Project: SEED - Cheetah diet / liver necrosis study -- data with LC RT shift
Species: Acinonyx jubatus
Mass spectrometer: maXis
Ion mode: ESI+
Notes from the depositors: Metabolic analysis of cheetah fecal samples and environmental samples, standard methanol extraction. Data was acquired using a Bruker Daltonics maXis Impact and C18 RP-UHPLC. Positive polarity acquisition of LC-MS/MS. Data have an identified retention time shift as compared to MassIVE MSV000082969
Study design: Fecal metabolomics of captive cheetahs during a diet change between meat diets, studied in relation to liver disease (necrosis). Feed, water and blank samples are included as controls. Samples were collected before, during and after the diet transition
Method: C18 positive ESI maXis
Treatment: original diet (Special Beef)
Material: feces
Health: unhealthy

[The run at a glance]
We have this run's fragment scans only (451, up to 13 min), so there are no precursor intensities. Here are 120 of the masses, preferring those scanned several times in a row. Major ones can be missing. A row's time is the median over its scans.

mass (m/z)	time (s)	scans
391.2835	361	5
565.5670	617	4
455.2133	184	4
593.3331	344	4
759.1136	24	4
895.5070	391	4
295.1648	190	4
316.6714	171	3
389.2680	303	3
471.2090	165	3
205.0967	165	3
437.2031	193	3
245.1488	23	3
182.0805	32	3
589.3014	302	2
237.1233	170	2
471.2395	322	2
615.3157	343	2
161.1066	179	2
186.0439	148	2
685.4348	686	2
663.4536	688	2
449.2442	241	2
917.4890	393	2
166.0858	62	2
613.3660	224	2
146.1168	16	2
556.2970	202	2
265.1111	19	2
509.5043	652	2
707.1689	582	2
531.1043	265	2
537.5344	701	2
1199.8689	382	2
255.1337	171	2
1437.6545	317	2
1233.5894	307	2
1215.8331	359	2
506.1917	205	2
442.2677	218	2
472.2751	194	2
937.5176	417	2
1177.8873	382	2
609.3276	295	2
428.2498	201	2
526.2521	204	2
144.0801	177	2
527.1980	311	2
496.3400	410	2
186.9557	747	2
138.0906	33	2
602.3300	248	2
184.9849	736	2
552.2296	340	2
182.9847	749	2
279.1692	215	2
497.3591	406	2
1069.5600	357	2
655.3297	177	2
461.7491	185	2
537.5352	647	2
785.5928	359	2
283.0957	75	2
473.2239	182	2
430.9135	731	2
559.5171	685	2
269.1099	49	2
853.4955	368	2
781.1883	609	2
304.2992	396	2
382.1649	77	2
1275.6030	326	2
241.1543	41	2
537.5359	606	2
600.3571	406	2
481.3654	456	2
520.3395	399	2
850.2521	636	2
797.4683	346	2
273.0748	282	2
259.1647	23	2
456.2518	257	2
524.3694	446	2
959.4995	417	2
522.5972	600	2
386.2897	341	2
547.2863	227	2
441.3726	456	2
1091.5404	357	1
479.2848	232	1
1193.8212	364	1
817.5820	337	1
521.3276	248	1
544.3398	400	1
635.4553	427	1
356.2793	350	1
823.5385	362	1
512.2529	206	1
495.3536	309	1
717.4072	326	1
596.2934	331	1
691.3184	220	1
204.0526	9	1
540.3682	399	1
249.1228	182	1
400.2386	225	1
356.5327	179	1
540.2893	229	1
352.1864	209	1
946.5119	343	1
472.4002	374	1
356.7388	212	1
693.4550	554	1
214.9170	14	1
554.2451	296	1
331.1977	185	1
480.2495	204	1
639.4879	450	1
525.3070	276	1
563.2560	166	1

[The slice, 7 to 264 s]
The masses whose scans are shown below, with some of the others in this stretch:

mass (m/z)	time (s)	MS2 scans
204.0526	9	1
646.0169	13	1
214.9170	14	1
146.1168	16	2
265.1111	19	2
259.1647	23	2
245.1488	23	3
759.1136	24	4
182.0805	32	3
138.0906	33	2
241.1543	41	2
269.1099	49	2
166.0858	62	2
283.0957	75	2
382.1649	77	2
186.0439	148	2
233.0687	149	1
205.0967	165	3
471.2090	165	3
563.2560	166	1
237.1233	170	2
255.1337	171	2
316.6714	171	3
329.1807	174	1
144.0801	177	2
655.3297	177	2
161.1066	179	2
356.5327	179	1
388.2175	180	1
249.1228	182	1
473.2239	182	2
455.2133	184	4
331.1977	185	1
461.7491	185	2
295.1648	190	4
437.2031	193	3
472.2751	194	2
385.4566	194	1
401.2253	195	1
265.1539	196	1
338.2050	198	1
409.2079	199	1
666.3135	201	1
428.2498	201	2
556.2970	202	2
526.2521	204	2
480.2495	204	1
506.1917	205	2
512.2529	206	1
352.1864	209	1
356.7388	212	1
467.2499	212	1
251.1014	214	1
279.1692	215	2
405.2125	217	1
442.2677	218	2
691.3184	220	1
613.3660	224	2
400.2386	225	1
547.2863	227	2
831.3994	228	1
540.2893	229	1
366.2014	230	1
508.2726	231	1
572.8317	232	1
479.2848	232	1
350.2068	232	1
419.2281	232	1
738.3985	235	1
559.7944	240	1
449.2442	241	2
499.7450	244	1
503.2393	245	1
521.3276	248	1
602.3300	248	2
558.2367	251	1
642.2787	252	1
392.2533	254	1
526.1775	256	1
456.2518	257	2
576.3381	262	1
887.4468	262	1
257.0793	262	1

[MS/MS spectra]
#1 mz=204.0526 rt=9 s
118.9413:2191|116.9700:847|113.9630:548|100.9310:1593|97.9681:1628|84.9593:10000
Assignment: Reads as inorganic or metal-containing ion. (p = 0.80)

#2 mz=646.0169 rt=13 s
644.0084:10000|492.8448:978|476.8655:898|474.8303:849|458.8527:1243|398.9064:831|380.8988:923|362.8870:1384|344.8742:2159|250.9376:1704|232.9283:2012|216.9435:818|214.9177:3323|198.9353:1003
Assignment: Reads as inorganic or metal-containing ion. (p = 0.80)

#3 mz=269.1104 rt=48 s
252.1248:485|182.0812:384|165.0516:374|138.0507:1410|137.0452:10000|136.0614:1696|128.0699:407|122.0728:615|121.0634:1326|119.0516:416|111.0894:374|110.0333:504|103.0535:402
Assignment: Best ion formula, uncertain: C12H17N2O5+. A better scan would help confirm this.

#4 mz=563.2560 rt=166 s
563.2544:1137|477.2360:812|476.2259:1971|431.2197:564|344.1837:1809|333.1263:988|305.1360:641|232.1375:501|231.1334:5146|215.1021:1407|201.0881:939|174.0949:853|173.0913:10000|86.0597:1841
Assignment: Best ion formula, uncertain: C23H39N4O12+. (p = 0.62). Likely class: Carboxylic acids and derivatives.
Fragment ions:
- 563.2544 C23H39N4O12+ precursor
- 431.2197 C16H35N2O11+ (loss of C7H4N2O)
- 344.1837 C20H26NO4+
- 333.1263 C13H21N2O8+
- 231.1334 C10H19N2O4+
- 215.1021 C9H15N2O4+
- 173.0913 C7H13N2O3+
- 86.0597 C4H8NO+

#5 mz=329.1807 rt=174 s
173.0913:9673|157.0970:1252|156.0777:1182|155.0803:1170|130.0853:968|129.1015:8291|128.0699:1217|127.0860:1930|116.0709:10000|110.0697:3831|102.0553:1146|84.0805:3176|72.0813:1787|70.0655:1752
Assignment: C14H25N4O5+; most likely C14H24N4O5 as [M+H]+. No structure assigned. (p = 0.83).
Possible structures for C14H24N4O5 [M+H]+ (probability):
- CC(C)C(NC(=O)CN)C(=O)NCC(=O)N1CCCC1C(=O)O (in silico), p=0.17
- not listed, p=0.83
Fragment ions:
- 173.0913 C7H13N2O3+ (loss of C7H12N2O2)
- 157.0970 C7H13N2O2+ (loss of C7H12N2O3)
- 155.0803 C7H11N2O2+ (loss of C7H14N2O3)
- 130.0853 C6H12NO2+ (loss of C8H13N3O3)
- 129.1015 C6H13N2O+
- 128.0699 C6H10NO2+
- 127.0860 C6H11N2O+
- 116.0709 C5H10NO2+
- 110.0697 C5H8N3+
- 102.0553 C4H8NO2+
- 84.0805 C5H10N+
- 72.0813 C4H10N+
- 70.0655 C4H8N+

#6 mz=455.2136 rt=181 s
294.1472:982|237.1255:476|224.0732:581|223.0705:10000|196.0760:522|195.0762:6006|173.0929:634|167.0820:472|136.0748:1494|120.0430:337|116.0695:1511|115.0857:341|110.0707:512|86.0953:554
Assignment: Best ion formula, uncertain: C20H31N4O8+. This spectrum alone may not be enough to confirm it. (p = 0.75).
Possible structures for C20H30N4O8 [M+H]+ (probability):
- CC(C)C(NC(=O)C1CCCN1C(=O)C(CCC(=O)O)NC(=O)C1CCC(=O)N1)C(=O)O (in silico), p=0.16
- not listed, p=0.84
Fragment ions:
- 294.1472 C19H20NO2+
- 237.1255 C17H17O+
- 223.0705 C10H11N2O4+
- 196.0760 C13H10NO+
- 195.0762 C9H11N2O3+
- 167.0820 C8H11N2O2+
- 136.0748 C8H10NO+
- 116.0695 C5H10NO2+
- 110.0707 C5H8N3+
- 86.0953 C5H12N+

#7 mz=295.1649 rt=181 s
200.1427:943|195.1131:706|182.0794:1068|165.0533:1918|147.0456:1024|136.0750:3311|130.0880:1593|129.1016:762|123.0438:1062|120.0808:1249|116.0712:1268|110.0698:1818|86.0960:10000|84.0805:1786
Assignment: [M+H]+ of C15H22N2O4; probably H-Leu-Tyr-OH, CC(C)CC(N)C(=O)NC(Cc1ccc(O)cc1)C(=O)O or a near isomer. (p = 0.84). Likely class: Carboxylic acids and derivatives.
Possible structures for C15H22N2O4 [M+H]+ (probability):
- H-Leu-Tyr-OH, CC(C)CC(N)C(=O)NC(Cc1ccc(O)cc1)C(=O)O, p=0.40
- Ile-Tyr, CCC(C)C(N)C(=O)NC(Cc1ccc(O)cc1)C(=O)O, p=0.32
- 2-(6-aminohexanoylamino)-3-(4-hydroxyphenyl)propanoic acid, NCCCCCC(=O)NC(Cc1ccc(O)cc1)C(=O)O, p=0.04
- not listed, p=0.24
Fragment ions:
- 200.1427 C14H18N+ (loss of CH5NO4)
- 195.1131 C10H15N2O2+ (loss of C5H8O2)
- 182.0794 C9H12NO3+ (loss of C6H11NO)
- 165.0533 C9H9O3+ (loss of C6H14N2O)
- 136.0750 C8H10NO+ (loss of C7H13NO3)
- 129.1016 C6H13N2O+ (loss of C9H10O3)
- 123.0438 C7H7O2+ (loss of C8H16N2O2)
- 120.0808 C8H10N+ (loss of C7H13NO4)
- 116.0712 C5H10NO2+ (loss of C10H13NO2)
- 86.0960 C5H12N+
- 84.0805 C5H10N+

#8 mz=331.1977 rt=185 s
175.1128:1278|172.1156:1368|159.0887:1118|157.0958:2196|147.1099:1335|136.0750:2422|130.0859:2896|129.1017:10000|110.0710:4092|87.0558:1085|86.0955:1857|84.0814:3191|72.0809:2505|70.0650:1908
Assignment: C14H27N4O5+; most likely C14H26N4O5 as [M+H]+. No structure assigned. A better scan would help confirm this. (p = 0.79).
Possible structures for C14H26N4O5 [M+H]+ (probability):
- Asn-Val-Val, CC(C)C(NC(=O)C(NC(=O)C(N)CC(N)=O)C(C)C)C(=O)O, p=0.44
- not listed, p=0.56
Fragment ions:
- 157.0958 C7H13N2O2+ (loss of C7H14N2O3)
- 136.0750 C8H10NO+ (loss of C6H17N3O4)
- 130.0859 C6H12NO2+
- 129.1017 C6H13N2O+
- 110.0710 C5H8N3+
- 87.0558 C3H7N2O+
- 86.0955 C5H12N+
- 84.0814 C5H10N+
- 72.0809 C4H10N+
- 70.0650 C4H8N+

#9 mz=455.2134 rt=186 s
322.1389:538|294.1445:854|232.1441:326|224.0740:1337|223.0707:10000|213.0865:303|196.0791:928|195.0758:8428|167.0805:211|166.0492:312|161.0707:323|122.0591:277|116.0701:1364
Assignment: Best ion formula, uncertain: C20H31N4O8+. This spectrum alone may not be enough to confirm it. (p = 0.69).
Fragment ions:
- 322.1389 C15H20N3O5+ (loss of C5H11NO3)
- 294.1445 C14H20N3O4+ (loss of C6H11NO4)
- 223.0707 C10H11N2O4+
- 195.0758 C9H11N2O3+
- 116.0701 C5H10NO2+

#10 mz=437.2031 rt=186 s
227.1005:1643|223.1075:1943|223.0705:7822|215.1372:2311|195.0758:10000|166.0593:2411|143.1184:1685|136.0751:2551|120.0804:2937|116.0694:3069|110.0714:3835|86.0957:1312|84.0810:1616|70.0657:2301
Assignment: C20H29N4O7+; most likely C20H28N4O7 as [M+H]+. No structure assigned. A better scan would help confirm this. (p = 0.78).
Fragment ions:
- 227.1005 C10H15N2O4+
- 223.1075 C11H15N2O3+
- 223.0705 C10H11N2O4+
- 215.1372 C10H19N2O3+
- 195.0758 C9H11N2O3+
- 166.0593 C7H8N3O2+
- 143.1184 C7H15N2O+
- 136.0751 C8H10NO+
- 120.0804 C8H10N+
- 116.0694 C5H10NO2+
- 110.0714 C5H8N3+
- 86.0957 C5H12N+
- 84.0810 C5H10N+
- 70.0657 C4H8N+

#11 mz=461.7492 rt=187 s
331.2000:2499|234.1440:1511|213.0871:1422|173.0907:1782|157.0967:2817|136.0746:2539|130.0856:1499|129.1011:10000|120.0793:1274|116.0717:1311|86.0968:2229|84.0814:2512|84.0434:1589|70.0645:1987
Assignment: By mass alone: 86.0968 C5H12N+, 84.0814 C5H10N+, 70.0645 C4H8N+. No confident formula. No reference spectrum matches.

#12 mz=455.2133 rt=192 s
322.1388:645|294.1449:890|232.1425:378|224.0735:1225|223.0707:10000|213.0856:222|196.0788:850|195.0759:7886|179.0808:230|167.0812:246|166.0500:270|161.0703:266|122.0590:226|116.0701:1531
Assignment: Best ion formula, uncertain: C20H31N4O8+. This spectrum alone may not be enough to confirm it. (p = 0.70).
Fragment ions:
- 322.1388 C15H20N3O5+ (loss of C5H11NO3)
- 223.0707 C10H11N2O4+
- 195.0759 C9H11N2O3+
- 116.0701 C5H10NO2+

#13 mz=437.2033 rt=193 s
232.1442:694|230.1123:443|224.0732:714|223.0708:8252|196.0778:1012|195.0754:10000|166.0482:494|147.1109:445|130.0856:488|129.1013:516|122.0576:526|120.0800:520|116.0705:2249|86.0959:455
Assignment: Best ion formula, uncertain: C20H29N4O7+. (p = 0.58).
Fragment ions:
- 232.1442 C13H18N3O+
- 230.1123 C9H16N3O4+
- 223.0708 C10H11N2O4+
- 195.0754 C9H11N2O3+
- 166.0482 C8H8NO3+
- 147.1109 C6H15N2O2+
- 130.0856 C6H12NO2+
- 129.1013 C6H13N2O+
- 120.0800 C8H10N+
- 116.0705 C5H10NO2+
- 86.0959 C5H12N+

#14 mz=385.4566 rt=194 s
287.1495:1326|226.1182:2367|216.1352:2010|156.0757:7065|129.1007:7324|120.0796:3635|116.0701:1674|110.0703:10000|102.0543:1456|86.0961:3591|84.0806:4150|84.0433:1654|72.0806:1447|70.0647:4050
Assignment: By mass alone: 116.0701 C5H10NO2+, 102.0543 C4H8NO2+, 86.0961 C5H12N+, 84.0806 C5H10N+, 72.0806 C4H10N+, 70.0647 C4H8N+. No confident formula. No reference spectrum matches.

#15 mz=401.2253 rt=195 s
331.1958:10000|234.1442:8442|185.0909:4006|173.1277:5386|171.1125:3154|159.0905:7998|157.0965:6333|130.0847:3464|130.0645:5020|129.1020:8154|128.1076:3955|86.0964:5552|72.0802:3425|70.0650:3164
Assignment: By mass alone: 159.0905 C10H11N2+, 130.0645 C9H8N+, 86.0964 C5H12N+, 72.0802 C4H10N+, 70.0650 C4H8N+. No confident formula. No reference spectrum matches.

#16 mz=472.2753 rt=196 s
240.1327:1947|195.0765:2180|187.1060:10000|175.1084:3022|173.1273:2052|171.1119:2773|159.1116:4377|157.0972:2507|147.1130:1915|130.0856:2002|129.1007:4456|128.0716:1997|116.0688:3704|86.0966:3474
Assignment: C21H38N5O7+; most likely C21H37N5O7 as [M+H]+. No structure assigned. (p = 0.84). Likely class: Polypeptides. A better scan would help confirm this.
Fragment ions:
- 240.1327 C11H18N3O3+
- 195.0765 C9H11N2O3+
- 187.1060 C8H15N2O3+
- 175.1084 C10H13N3+•
- 173.1273 C8H17N2O2+
- 171.1119 C8H15N2O2+
- 159.1116 C7H15N2O2+
- 157.0972 C7H13N2O2+
- 147.1130 C6H15N2O2+
- 130.0856 C6H12NO2+
- 129.1007 C6H13N2O+
- 86.0966 C5H12N+

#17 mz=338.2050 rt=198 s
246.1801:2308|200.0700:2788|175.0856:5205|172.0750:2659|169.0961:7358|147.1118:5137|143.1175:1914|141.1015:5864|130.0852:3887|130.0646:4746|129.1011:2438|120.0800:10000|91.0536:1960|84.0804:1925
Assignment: Best ion formula, uncertain: C15H29N3NaO4+. Another ion of the same compound would help confirm this. (p = 0.68).
Fragment ions:
- 175.0856 C10H11N2O+
- 172.0750 C11H10NO+
- 169.0961 C8H13N2O2+ (loss of C7H16NNaO2)
- 147.1118 C6H15N2O2+ (loss of C9H14NNaO2)
- 143.1175 C7H15N2O+ (loss of C8H14NNaO3)
- 141.1015 C7H13N2O+ (loss of C8H16NNaO3)
- 130.0852 C6H12NO2+
- 130.0646 C9H8N+
- 129.1011 C6H13N2O+
- 120.0800 C8H10N+
- 91.0536 C7H7+
- 84.0804 C5H10N+

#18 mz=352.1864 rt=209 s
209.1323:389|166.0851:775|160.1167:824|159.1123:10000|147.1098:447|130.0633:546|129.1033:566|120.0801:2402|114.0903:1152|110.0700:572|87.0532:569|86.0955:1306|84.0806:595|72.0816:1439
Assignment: C17H26N3O5+; most likely C17H25N3O5 as [M+H]+. No structure assigned. (p = 0.93). Likely class: Polypeptides.
Possible structures for C17H25N3O5 [M+H]+ (probability):
- Ser-Val-Phe, CC(C)C(NC(=O)C(N)CO)C(=O)NC(Cc1ccccc1)C(=O)O, p=0.24
- Val-Ser-Phe, CC(C)C(N)C(=O)NC(CO)C(=O)NC(Cc1ccccc1)C(=O)O, p=0.04
- not listed, p=0.72
Fragment ions:
- 166.0851 C9H12NO2+ (loss of C8H14N2O3)
- 159.1123 C7H15N2O2+ (loss of C10H11NO3)
- 130.0633 C9H8N+
- 120.0801 C8H10N+
- 114.0903 C6H12NO+
- 110.0700 C5H8N3+
- 86.0955 C5H12N+
- 84.0806 C5H10N+
- 72.0816 C4H10N+

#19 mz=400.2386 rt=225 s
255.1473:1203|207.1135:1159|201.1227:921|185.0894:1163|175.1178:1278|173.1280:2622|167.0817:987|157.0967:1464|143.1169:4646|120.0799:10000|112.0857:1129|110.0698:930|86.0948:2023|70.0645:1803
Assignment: By mass alone: 120.0799 C8H10N+, 70.0645 C4H8N+. No confident formula. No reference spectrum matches.

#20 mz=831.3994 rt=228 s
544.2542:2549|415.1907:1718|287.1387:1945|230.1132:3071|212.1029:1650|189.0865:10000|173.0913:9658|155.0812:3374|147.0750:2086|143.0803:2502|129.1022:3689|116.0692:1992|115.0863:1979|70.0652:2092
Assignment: By mass alone: 147.0750 C5H11N2O3+, 143.0803 C6H11N2O2+, 116.0692 C5H10NO2+, 115.0863 C5H11N2O+, 70.0652 C4H8N+. No confident formula. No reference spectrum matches.

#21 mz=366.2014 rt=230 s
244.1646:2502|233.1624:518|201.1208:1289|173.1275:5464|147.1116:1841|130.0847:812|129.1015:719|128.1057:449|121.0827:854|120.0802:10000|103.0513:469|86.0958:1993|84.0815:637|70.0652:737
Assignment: [M+H]+ of C18H27N3O5; a weak lead is Leu-Ser-Phe, CC(C)CC(N)C(=O)NC(CO)C(=O)NC(Cc1ccccc1)C(=O)O or something close to it. (p = 0.52). Likely class: Polypeptides.
Fragment ions:
- 244.1646 C11H22N3O3+ (loss of C7H6O2)
- 233.1624 C14H21N2O+ (loss of C4H7NO4)
- 173.1275 C8H17N2O2+ (loss of C10H11NO3)
- 147.1116 C6H15N2O2+
- 130.0847 C6H12NO2+
- 129.1015 C6H13N2O+
- 128.1057 C7H14NO+
- 120.0802 C8H10N+
- 86.0958 C5H12N+
- 84.0815 C5H10N+
- 70.0652 C4H8N+

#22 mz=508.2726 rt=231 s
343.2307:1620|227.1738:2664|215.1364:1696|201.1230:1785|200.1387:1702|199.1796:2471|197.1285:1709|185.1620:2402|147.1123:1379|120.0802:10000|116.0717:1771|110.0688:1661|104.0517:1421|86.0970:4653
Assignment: By mass alone: 120.0802 C8H10N+, 86.0970 C5H12N+. No confident formula. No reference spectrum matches.

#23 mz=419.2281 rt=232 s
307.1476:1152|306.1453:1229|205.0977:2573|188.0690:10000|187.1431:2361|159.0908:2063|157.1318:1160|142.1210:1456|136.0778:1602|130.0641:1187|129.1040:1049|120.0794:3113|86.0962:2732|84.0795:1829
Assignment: Best ion formula, uncertain: C21H31N4O5+. (p = 0.69).
Possible structures for C21H30N4O5 [M+H]+ (probability):
- CC(C)CC(NC(=O)C(N)C(C)O)C(=O)NC(Cc1c[nH]c2ccccc12)C(=O)O, p=0.17
- CCC(C)C(NC(=O)C(N)C(C)O)C(=O)NC(Cc1c[nH]c2ccccc12)C(=O)O, p=0.11
- CC(C)CC(N)C(=O)NC(C(=O)NC(Cc1c[nH]c2ccccc12)C(=O)O)C(C)O, p=0.08
- CC(C)CC(N)C(=O)NC(CCO)C(=O)NC(Cc1c[nH]c2ccccc12)C(=O)O (in silico), p=0.03
- not listed, p=0.61
Fragment ions:
- 205.0977 C11H13N2O2+
- 188.0690 C11H10NO2+
- 187.1431 C9H19N2O2+
- 159.0908 C10H11N2+
- 157.1318 C8H17N2O+
- 142.1210 C8H16NO+
- 130.0641 C9H8N+
- 120.0794 C8H10N+
- 86.0962 C5H12N+
- 84.0795 C5H10N+

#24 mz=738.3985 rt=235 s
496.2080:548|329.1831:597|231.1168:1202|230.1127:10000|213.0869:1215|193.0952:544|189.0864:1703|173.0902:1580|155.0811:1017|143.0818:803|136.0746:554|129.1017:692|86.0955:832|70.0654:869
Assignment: By mass alone: 86.0955 C5H12N+, 70.0654 C4H8N+. No confident formula. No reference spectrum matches.

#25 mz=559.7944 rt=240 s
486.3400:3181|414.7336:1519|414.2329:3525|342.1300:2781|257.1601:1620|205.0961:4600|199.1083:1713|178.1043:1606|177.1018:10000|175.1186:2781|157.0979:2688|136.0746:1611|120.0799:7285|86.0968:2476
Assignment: By mass alone: 120.0799 C8H10N+, 86.0968 C5H12N+. No confident formula. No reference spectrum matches.

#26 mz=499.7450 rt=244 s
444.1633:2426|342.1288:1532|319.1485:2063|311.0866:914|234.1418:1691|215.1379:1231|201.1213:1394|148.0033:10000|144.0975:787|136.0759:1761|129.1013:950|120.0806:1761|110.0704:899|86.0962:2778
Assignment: By mass alone: 136.0759 C8H10NO+, 120.0806 C8H10N+, 86.0962 C5H12N+. No confident formula. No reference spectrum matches.

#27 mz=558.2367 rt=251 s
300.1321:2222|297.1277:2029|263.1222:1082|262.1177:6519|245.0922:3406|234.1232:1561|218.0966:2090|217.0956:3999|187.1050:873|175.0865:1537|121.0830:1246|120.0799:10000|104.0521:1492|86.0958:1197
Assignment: [M+H]+ of C27H35N5O6S; probably CSCCC(NC(=O)C(CC(N)=O)NC(=O)C(N)Cc1ccccc1)C(=O)NC(Cc1ccccc1)C(=O)O or a near isomer. (p = 0.73).
Fragment ions:
- 262.1177 C13H16N3O3+
- 245.0922 C13H13N2O3+
- 234.1232 C12H16N3O2+
- 218.0966 C16H12N+
- 217.0956 C12H13N2O2+
- 175.0865 C10H11N2O+
- 120.0799 C8H10N+
- 104.0521 C4H10NS+
- 86.0958 C5H12N+

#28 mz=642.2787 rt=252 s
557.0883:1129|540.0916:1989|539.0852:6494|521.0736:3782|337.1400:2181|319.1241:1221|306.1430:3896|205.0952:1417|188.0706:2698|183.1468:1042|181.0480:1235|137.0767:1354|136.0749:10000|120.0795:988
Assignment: No confident formula. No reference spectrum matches.

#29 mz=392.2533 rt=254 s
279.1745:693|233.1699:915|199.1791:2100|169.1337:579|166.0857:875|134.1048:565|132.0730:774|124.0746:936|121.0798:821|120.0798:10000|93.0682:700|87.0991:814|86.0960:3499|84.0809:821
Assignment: C21H34N3O4+; most likely C21H33N3O4 as [M+H]+. No structure assigned. (p = 0.96).
Possible structures for C21H33N3O4 [M+H]+ (probability):
- Leu-Leu-Phe, CC(C)CC(N)C(=O)NC(CC(C)C)C(=O)NC(Cc1ccccc1)C(=O)O, p=0.23
- Ile-Leu-Phe, CCC(C)C(N)C(=O)NC(CC(C)C)C(=O)NC(Cc1ccccc1)C(=O)O, p=0.04
- Leu-Ile-Phe, CCC(C)C(NC(=O)C(N)CC(C)C)C(=O)NC(Cc1ccccc1)C(=O)O, p=0.03
- not listed, p=0.70
Fragment ions:
- 279.1745 C20H23O+
- 199.1791 C11H23N2O+ (loss of C10H11NO3)
- 169.1337 C9H17N2O+
- 166.0857 C9H12NO2+
- 124.0746 C7H10NO+
- 120.0798 C8H10N+
- 86.0960 C5H12N+
- 84.0809 C5H10N+

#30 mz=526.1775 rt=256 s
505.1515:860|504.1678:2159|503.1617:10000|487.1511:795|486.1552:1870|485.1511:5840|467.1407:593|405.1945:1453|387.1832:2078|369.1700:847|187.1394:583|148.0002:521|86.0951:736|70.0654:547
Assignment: By mass alone: 86.0951 C5H12N+, 70.0654 C4H8N+. No confident formula. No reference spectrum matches.

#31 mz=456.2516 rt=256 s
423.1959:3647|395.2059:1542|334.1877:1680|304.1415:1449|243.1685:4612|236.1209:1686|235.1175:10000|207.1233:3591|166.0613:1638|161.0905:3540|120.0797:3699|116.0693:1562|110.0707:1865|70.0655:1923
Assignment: By mass alone: 161.0905 C6H13N2O3+, 120.0797 C8H10N+, 116.0693 C5H10NO2+, 70.0655 C4H8N+. No confident formula. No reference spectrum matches.

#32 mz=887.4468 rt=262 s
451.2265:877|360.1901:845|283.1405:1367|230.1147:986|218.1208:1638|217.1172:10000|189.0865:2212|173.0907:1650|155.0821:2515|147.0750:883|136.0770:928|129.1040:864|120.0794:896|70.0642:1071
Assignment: By mass alone: 147.0750 C5H11N2O3+, 70.0642 C4H8N+. No confident formula. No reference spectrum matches.

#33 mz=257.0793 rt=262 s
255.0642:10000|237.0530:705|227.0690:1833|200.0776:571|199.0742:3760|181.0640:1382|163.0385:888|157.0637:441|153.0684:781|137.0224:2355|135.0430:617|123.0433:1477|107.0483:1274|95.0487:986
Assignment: Likely Dihydrodaidzein, O=C1c2ccc(O)cc2OCC1c1ccc(O)cc1 (C15H12O4, [M+H]+). (p = 0.78). Likely class: Isoflavonoids.
Possible structures for C15H12O4 [M+H]+ (probability):
- Dihydrodaidzein, O=C1c2ccc(O)cc2OCC1c1ccc(O)cc1, p=0.78
- isoliquiritigenin, O=C(C=Cc1ccc(O)cc1)c1ccc(O)cc1O, p=0.04
- 5-hydroxy-3-(4-hydroxyphenyl)-2,3-dihydrochromen-4-one, O=C1c2c(O)cccc2OCC1c1ccc(O)cc1, p=0.03
- not listed, p=0.15
Fragment ions:
- 227.0690 C14H11O3+ (loss of CH2O)
- 199.0742 C13H11O2+ (loss of C2H2O2)
- 181.0640 C13H9O+ (loss of C2H4O3)
- 163.0385 C9H7O3+ (loss of C6H6O)
- 157.0637 C11H9O+ (loss of C4H4O3)
- 153.0684 C12H9+ (loss of C3H4O4)
- 137.0224 C7H5O3+ (loss of C8H8O)
- 135.0430 C8H7O2+ (loss of C7H6O2)
- 123.0433 C7H7O2+ (loss of C8H6O2)
- 107.0483 C7H7O+ (loss of C8H6O3)
- 95.0487 C6H7O+ (loss of C9H6O3)

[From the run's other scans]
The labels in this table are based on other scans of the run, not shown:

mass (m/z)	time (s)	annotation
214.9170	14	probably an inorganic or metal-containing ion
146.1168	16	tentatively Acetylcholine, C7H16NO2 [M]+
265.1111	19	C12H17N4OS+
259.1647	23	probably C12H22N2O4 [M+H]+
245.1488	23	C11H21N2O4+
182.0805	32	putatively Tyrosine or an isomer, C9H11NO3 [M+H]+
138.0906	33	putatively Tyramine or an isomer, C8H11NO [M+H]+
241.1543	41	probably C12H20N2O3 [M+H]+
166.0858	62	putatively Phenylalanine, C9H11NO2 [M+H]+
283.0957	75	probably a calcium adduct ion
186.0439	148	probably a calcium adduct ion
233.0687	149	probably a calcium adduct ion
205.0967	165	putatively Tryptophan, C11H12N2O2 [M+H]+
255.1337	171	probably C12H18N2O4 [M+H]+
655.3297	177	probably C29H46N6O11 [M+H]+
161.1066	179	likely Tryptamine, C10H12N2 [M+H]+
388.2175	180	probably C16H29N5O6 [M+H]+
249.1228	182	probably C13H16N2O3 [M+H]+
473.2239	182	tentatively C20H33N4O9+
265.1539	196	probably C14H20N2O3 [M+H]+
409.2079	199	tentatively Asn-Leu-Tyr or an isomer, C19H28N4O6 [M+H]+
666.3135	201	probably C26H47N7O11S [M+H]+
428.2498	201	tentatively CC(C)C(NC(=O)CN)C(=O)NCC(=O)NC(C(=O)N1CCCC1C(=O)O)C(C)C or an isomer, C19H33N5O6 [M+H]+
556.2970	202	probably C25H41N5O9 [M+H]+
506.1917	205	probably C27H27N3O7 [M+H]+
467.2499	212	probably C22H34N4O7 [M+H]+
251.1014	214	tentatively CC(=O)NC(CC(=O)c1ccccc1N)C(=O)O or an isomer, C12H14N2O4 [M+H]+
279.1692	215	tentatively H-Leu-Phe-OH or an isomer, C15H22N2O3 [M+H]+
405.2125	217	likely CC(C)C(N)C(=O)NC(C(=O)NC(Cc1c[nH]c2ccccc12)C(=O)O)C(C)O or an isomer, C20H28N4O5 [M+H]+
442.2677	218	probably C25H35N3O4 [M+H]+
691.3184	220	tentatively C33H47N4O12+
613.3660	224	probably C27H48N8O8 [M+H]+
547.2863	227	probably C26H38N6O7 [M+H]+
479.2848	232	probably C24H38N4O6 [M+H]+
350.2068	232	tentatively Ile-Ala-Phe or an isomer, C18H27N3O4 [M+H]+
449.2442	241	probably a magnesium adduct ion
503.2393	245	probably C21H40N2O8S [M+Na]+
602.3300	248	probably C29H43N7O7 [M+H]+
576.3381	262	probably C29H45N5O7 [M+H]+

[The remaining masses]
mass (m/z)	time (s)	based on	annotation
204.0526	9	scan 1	probably an inorganic or metal-containing ion
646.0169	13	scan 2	probably an inorganic or metal-containing ion
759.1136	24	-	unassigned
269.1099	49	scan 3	tentatively C12H17N2O5+
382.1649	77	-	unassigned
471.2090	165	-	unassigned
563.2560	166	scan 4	tentatively C23H39N4O12+
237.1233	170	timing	probably [M+H-H2O]+ of the molecule that gives 255.1337 (C12H18N2O4)
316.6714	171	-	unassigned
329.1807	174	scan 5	probably C14H24N4O5 [M+H]+
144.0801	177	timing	probably [M+H-NH3]+ of the molecule that gives 161.1066 (likely Tryptamine)
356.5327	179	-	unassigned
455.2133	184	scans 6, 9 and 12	tentatively C20H31N4O8+
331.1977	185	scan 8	probably C14H26N4O5 [M+H]+
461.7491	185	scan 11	unassigned
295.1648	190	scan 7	likely H-Leu-Tyr-OH or an isomer, C15H22N2O4 [M+H]+
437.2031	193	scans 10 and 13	probably C20H28N4O7 [M+H]+
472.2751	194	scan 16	probably C21H37N5O7 [M+H]+
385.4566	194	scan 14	unassigned
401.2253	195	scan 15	unassigned
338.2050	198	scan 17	tentatively C15H29N3NaO4+
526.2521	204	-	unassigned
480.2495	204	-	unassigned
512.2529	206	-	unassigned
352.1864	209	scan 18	probably C17H25N3O5 [M+H]+
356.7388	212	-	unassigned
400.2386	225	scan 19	unassigned
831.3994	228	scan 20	unassigned
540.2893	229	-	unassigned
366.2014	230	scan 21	tentatively Leu-Ser-Phe or an isomer, C18H27N3O5 [M+H]+
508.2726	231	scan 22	unassigned
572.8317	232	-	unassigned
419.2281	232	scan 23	tentatively C21H31N4O5+
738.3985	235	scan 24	unassigned
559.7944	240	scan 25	unassigned
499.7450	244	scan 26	unassigned
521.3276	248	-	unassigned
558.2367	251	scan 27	likely CSCCC(NC(=O)C(CC(N)=O)NC(=O)C(N)Cc1ccccc1)C(=O)NC(Cc1ccccc1)C(=O)O or an isomer, C27H35N5O6S [M+H]+
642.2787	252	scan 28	unassigned
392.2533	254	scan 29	probably C21H33N3O4 [M+H]+
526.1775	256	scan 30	unassigned
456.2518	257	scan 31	unassigned
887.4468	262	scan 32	unassigned
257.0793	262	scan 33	likely Dihydrodaidzein, C15H12O4 [M+H]+

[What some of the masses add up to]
- At 171 s, 2 masses probably come from one molecule, C12H18N2O4: 255.1337 [M+H]+ and 237.1233 [M+H-H2O]+.
- At 179 s, 2 masses probably come from one molecule, likely Tryptamine (C10H12N2): 161.1066 [M+H]+ and 144.0801 [M+H-NH3]+.